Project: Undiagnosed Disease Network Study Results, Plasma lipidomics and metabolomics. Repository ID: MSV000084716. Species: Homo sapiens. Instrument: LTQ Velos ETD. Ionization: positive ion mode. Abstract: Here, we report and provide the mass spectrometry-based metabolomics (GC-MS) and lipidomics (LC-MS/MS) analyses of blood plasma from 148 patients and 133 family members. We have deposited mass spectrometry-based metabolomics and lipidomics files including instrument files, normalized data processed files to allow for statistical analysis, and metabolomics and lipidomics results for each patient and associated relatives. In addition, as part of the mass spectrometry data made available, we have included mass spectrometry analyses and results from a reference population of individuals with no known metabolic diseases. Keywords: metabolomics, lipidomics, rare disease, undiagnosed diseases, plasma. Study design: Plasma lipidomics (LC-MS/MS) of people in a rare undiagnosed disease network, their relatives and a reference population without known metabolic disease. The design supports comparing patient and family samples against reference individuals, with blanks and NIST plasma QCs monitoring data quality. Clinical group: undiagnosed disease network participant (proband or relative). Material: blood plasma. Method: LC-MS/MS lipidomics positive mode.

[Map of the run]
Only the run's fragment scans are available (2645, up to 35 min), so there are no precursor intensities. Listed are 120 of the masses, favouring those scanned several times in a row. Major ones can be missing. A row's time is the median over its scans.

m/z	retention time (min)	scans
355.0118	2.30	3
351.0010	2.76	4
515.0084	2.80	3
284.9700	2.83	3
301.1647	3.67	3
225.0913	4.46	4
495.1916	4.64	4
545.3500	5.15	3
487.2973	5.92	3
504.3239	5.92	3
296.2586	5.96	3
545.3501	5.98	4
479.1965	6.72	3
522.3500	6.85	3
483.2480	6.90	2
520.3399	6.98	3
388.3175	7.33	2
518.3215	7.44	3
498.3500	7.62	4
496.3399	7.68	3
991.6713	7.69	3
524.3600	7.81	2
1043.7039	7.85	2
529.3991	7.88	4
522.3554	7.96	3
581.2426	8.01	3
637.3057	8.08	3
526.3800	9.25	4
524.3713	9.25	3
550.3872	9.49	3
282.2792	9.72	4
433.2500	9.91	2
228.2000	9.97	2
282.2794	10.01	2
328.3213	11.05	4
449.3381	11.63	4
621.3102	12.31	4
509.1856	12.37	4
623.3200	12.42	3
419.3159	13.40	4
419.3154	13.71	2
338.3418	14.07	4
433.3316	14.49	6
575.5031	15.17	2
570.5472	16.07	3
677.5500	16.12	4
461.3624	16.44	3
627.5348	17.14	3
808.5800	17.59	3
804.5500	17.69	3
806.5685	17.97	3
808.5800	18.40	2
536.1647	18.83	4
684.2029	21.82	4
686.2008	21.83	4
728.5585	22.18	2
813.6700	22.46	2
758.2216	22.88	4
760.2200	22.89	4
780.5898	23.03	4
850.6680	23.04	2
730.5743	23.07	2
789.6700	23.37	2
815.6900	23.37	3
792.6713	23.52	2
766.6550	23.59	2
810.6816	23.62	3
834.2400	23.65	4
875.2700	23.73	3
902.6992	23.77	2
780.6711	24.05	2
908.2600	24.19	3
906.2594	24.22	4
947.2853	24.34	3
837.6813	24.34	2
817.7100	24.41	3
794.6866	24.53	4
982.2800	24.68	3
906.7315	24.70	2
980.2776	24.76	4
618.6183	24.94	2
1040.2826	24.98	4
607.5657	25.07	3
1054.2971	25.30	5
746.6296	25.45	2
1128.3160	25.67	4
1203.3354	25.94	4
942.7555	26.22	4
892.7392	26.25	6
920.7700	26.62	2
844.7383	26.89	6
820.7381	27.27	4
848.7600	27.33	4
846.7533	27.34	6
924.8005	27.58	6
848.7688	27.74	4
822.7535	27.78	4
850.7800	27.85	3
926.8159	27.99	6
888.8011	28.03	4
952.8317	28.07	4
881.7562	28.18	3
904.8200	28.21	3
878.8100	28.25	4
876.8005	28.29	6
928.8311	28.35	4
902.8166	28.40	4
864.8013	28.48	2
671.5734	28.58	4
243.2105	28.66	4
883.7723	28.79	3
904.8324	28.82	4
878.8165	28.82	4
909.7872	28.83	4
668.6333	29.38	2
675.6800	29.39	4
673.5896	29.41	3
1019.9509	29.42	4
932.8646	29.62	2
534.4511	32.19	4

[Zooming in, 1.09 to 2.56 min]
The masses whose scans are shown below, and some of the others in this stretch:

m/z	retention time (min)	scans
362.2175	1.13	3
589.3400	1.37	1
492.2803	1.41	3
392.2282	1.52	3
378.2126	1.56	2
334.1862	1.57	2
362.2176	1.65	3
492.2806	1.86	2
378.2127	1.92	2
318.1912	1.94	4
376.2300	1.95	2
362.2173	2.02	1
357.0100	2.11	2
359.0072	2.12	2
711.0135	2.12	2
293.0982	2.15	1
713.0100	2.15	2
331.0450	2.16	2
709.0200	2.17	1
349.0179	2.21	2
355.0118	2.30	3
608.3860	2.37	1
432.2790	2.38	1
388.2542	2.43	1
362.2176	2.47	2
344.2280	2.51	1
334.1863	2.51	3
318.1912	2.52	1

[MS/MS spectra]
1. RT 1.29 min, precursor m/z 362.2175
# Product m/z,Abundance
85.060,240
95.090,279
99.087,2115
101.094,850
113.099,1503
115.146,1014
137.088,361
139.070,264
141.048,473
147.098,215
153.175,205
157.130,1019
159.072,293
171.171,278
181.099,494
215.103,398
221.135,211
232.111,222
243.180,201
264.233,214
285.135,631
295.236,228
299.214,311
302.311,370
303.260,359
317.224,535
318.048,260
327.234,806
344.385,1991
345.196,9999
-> Composition C17H32NO7+; not identified further. This scan alone may not settle the call.

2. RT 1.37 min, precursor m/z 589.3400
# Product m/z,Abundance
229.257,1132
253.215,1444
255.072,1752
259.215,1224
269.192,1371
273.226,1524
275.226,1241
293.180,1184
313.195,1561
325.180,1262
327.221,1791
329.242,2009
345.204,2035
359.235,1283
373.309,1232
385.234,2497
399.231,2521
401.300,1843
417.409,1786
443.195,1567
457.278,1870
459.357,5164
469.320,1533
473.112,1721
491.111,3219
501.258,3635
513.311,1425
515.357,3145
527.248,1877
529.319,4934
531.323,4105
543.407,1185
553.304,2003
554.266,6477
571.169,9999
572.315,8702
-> Mass differences fit NH3 to 572.315, C2H4O2 to 529.319. No confident formula. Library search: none.

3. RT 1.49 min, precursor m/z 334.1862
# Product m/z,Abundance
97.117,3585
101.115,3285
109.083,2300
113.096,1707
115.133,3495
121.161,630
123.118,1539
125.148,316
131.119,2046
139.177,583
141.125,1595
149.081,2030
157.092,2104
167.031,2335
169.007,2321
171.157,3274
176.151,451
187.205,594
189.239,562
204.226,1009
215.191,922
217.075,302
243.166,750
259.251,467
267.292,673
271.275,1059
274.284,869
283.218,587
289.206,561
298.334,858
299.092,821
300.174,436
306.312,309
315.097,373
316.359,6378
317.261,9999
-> Low-mass fragments fit 131.119 C6H15N2O+, 113.096 C7H13O+. No confident formula. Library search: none.

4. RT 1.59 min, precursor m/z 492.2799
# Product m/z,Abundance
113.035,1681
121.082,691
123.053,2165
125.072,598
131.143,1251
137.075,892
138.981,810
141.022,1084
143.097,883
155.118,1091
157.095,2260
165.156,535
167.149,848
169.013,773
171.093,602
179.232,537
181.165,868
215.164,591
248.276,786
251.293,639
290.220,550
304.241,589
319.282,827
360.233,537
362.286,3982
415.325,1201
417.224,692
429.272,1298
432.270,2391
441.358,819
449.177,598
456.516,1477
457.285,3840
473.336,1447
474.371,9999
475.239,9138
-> Low-mass fragments fit 131.143 C8H19O+, 113.035 C4H5N2O2+. No confident formula. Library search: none.

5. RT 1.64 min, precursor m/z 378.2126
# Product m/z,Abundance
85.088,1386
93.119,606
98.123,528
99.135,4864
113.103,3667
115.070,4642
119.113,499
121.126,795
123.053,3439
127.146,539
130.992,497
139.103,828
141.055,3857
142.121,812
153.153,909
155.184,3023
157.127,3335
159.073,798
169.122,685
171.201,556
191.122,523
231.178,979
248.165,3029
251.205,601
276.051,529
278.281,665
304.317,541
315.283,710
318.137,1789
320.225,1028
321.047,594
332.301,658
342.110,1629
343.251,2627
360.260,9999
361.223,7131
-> Low-mass fragments fit 169.122 C10H17O2+, 141.055 C7H9O3+. No confident formula. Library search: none.

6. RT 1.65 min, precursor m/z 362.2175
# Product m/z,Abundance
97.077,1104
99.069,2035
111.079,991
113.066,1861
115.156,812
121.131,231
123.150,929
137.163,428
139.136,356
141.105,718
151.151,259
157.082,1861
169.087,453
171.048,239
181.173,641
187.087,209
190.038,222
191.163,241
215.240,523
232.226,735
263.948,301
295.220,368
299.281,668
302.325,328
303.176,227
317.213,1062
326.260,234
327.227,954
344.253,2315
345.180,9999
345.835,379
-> Composition C17H32NO7+; not identified further. This scan alone may not settle the call.

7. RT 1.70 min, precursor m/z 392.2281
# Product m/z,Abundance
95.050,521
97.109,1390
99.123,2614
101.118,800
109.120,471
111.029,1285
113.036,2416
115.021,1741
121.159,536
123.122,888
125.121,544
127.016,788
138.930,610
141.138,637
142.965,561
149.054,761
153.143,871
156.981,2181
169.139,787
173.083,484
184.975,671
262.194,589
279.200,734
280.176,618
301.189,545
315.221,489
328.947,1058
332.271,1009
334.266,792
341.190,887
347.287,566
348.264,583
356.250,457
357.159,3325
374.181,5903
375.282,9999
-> Low-mass fragments fit 141.138 C8H17N2+, 95.050 C6H7O+. No confident formula. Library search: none.

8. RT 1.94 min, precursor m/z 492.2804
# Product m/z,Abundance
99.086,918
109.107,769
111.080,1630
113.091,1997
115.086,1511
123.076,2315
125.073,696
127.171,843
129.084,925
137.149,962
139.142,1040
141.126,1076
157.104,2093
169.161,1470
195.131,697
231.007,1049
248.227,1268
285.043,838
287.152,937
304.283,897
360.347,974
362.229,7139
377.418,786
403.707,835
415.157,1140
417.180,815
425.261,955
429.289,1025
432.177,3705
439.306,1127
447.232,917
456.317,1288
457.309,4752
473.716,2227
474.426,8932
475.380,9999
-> Composition C23H42NO10+; not identified further. This scan alone may not settle the call. Much of the strong signal is not assigned to this ion.

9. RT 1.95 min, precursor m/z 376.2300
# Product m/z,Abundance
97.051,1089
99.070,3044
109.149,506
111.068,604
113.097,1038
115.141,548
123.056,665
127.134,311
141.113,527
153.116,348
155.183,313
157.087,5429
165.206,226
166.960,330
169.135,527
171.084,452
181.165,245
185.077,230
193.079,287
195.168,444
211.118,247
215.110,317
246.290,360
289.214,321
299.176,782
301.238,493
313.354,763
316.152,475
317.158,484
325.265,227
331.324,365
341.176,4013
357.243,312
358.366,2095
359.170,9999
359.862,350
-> Low-mass fragments fit 141.113 C6H13N4+, 123.056 C6H7N2O+, 97.051 C3H5N4+. No confident formula. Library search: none.

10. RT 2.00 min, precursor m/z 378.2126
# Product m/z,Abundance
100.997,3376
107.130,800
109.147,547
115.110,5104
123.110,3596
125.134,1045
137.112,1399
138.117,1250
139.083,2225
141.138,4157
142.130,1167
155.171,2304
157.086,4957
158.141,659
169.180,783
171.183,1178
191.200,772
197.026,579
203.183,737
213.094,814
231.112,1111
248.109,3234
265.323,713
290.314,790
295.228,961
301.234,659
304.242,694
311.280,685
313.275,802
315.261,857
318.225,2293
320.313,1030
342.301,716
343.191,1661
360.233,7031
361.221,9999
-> Low-mass fragments fit 157.086 C8H13O3+, 141.138 C8H17N2+. No confident formula. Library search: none.

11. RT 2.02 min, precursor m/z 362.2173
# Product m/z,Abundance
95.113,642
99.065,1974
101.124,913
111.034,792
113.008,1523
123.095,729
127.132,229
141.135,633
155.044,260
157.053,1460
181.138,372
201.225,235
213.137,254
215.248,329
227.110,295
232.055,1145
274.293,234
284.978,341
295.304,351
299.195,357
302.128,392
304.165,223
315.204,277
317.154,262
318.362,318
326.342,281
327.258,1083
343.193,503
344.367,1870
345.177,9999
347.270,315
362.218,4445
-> Composition C17H32NO7+; not identified further. This scan alone may not settle the call.

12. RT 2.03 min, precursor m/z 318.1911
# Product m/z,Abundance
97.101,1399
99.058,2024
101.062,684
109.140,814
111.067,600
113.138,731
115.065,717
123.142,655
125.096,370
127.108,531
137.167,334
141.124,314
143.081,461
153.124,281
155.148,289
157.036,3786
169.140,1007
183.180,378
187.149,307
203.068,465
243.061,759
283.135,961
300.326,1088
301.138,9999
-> Composition C15H28NO6+; not identified further. This scan alone may not settle the call. Much of the strong signal is not assigned to this ion.

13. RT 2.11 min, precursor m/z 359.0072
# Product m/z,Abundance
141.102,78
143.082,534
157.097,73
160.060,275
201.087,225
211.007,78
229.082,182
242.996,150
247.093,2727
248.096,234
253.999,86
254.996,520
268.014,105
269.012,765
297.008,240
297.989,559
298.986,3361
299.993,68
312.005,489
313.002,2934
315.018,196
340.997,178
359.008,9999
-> Mass differences fit CH2O2 to 313.002, C2H4O2 to 298.986. Low-mass fragments fit 143.082 C6H11N2O2+. No confident formula. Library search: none.

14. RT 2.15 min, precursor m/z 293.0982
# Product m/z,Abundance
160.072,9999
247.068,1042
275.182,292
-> [M+H]+ of C10H16N2O8; a weak lead is EDTA, O=C(O)CN(CCN(CC(=O)O)CC(=O)O)CC(=O)O or something close to it. This scan alone may not settle the call.
Candidates for C10H16N2O8 [M+H]+, with the chance of each:
- EDTA, O=C(O)CN(CCN(CC(=O)O)CC(=O)O)CC(=O)O 20%
- O=COCN(CCN(CC(=O)O)CC(=O)O)COC=O 6%
- none of these 74%
Assigned peaks:
- 247.068: C9H13NO7+•

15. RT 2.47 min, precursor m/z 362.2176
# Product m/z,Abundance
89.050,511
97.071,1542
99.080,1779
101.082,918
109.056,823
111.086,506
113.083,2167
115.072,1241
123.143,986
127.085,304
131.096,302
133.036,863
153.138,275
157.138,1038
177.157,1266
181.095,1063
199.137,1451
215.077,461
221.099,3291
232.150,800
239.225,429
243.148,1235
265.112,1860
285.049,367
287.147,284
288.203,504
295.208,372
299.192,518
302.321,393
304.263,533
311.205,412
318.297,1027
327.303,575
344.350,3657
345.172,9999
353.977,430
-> Composition C17H32NO7+; not identified further. This scan alone may not settle the call.

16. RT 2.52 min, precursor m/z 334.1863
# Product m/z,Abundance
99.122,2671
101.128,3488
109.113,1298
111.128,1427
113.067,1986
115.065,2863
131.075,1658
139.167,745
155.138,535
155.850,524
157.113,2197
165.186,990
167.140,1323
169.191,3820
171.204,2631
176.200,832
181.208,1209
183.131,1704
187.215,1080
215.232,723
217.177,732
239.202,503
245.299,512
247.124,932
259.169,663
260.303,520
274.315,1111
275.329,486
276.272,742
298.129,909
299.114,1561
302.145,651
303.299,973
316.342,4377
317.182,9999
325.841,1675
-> Composition C15H28NO7+; not identified further. This scan alone may not settle the call.

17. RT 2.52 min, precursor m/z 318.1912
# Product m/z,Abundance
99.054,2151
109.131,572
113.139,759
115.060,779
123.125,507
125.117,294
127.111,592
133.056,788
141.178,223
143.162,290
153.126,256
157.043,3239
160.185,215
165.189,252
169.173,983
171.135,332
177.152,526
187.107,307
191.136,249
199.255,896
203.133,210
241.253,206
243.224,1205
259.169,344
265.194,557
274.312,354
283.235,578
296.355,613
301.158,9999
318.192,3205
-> Best ion formula, uncertain: C15H28NO6+. This scan alone may not settle the call. Much of the strong signal is not assigned to this ion.

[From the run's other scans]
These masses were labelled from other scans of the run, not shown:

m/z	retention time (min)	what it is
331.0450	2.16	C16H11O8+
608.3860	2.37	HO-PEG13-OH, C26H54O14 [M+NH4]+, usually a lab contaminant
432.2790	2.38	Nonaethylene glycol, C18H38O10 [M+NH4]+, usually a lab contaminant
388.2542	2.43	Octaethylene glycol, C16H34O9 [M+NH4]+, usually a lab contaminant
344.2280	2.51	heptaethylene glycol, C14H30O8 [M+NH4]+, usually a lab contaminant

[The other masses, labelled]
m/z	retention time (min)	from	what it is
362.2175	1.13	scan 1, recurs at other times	probably C17H32NO7+ (perhaps background, or a peak's tail)
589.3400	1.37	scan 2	not assigned
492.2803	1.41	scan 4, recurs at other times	not assigned (perhaps background, or a peak's tail)
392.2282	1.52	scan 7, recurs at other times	not assigned (perhaps background, or a peak's tail)
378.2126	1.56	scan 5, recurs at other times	not assigned (perhaps background, or a peak's tail)
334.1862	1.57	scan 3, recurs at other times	not assigned (perhaps background, or a peak's tail)
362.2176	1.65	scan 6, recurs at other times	probably C17H32NO7+ (perhaps background, or a peak's tail)
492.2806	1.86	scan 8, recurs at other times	probably C23H42NO10+ (the spectrum may be mixed) (perhaps background, or a peak's tail)
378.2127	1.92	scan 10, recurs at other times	not assigned (perhaps background, or a peak's tail)
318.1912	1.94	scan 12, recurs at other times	probably C15H28NO6+ (the spectrum may be mixed) (perhaps background, or a peak's tail)
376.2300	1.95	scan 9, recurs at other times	not assigned (perhaps background, or a peak's tail)
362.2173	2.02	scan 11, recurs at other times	probably C17H32NO7+ (perhaps background, or a peak's tail)
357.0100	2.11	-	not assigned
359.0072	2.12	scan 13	not assigned
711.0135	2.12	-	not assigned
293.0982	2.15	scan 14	tentatively EDTA or an isomer, C10H16N2O8 [M+H]+, usually a lab contaminant
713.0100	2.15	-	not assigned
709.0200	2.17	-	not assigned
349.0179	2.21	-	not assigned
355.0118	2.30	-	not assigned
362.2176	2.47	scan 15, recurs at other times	probably C17H32NO7+ (perhaps background, or a peak's tail)
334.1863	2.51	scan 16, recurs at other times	probably C15H28NO7+ (perhaps background, or a peak's tail)
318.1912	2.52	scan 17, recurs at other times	tentatively C15H28NO6+ (the spectrum may be mixed) (perhaps background, or a peak's tail)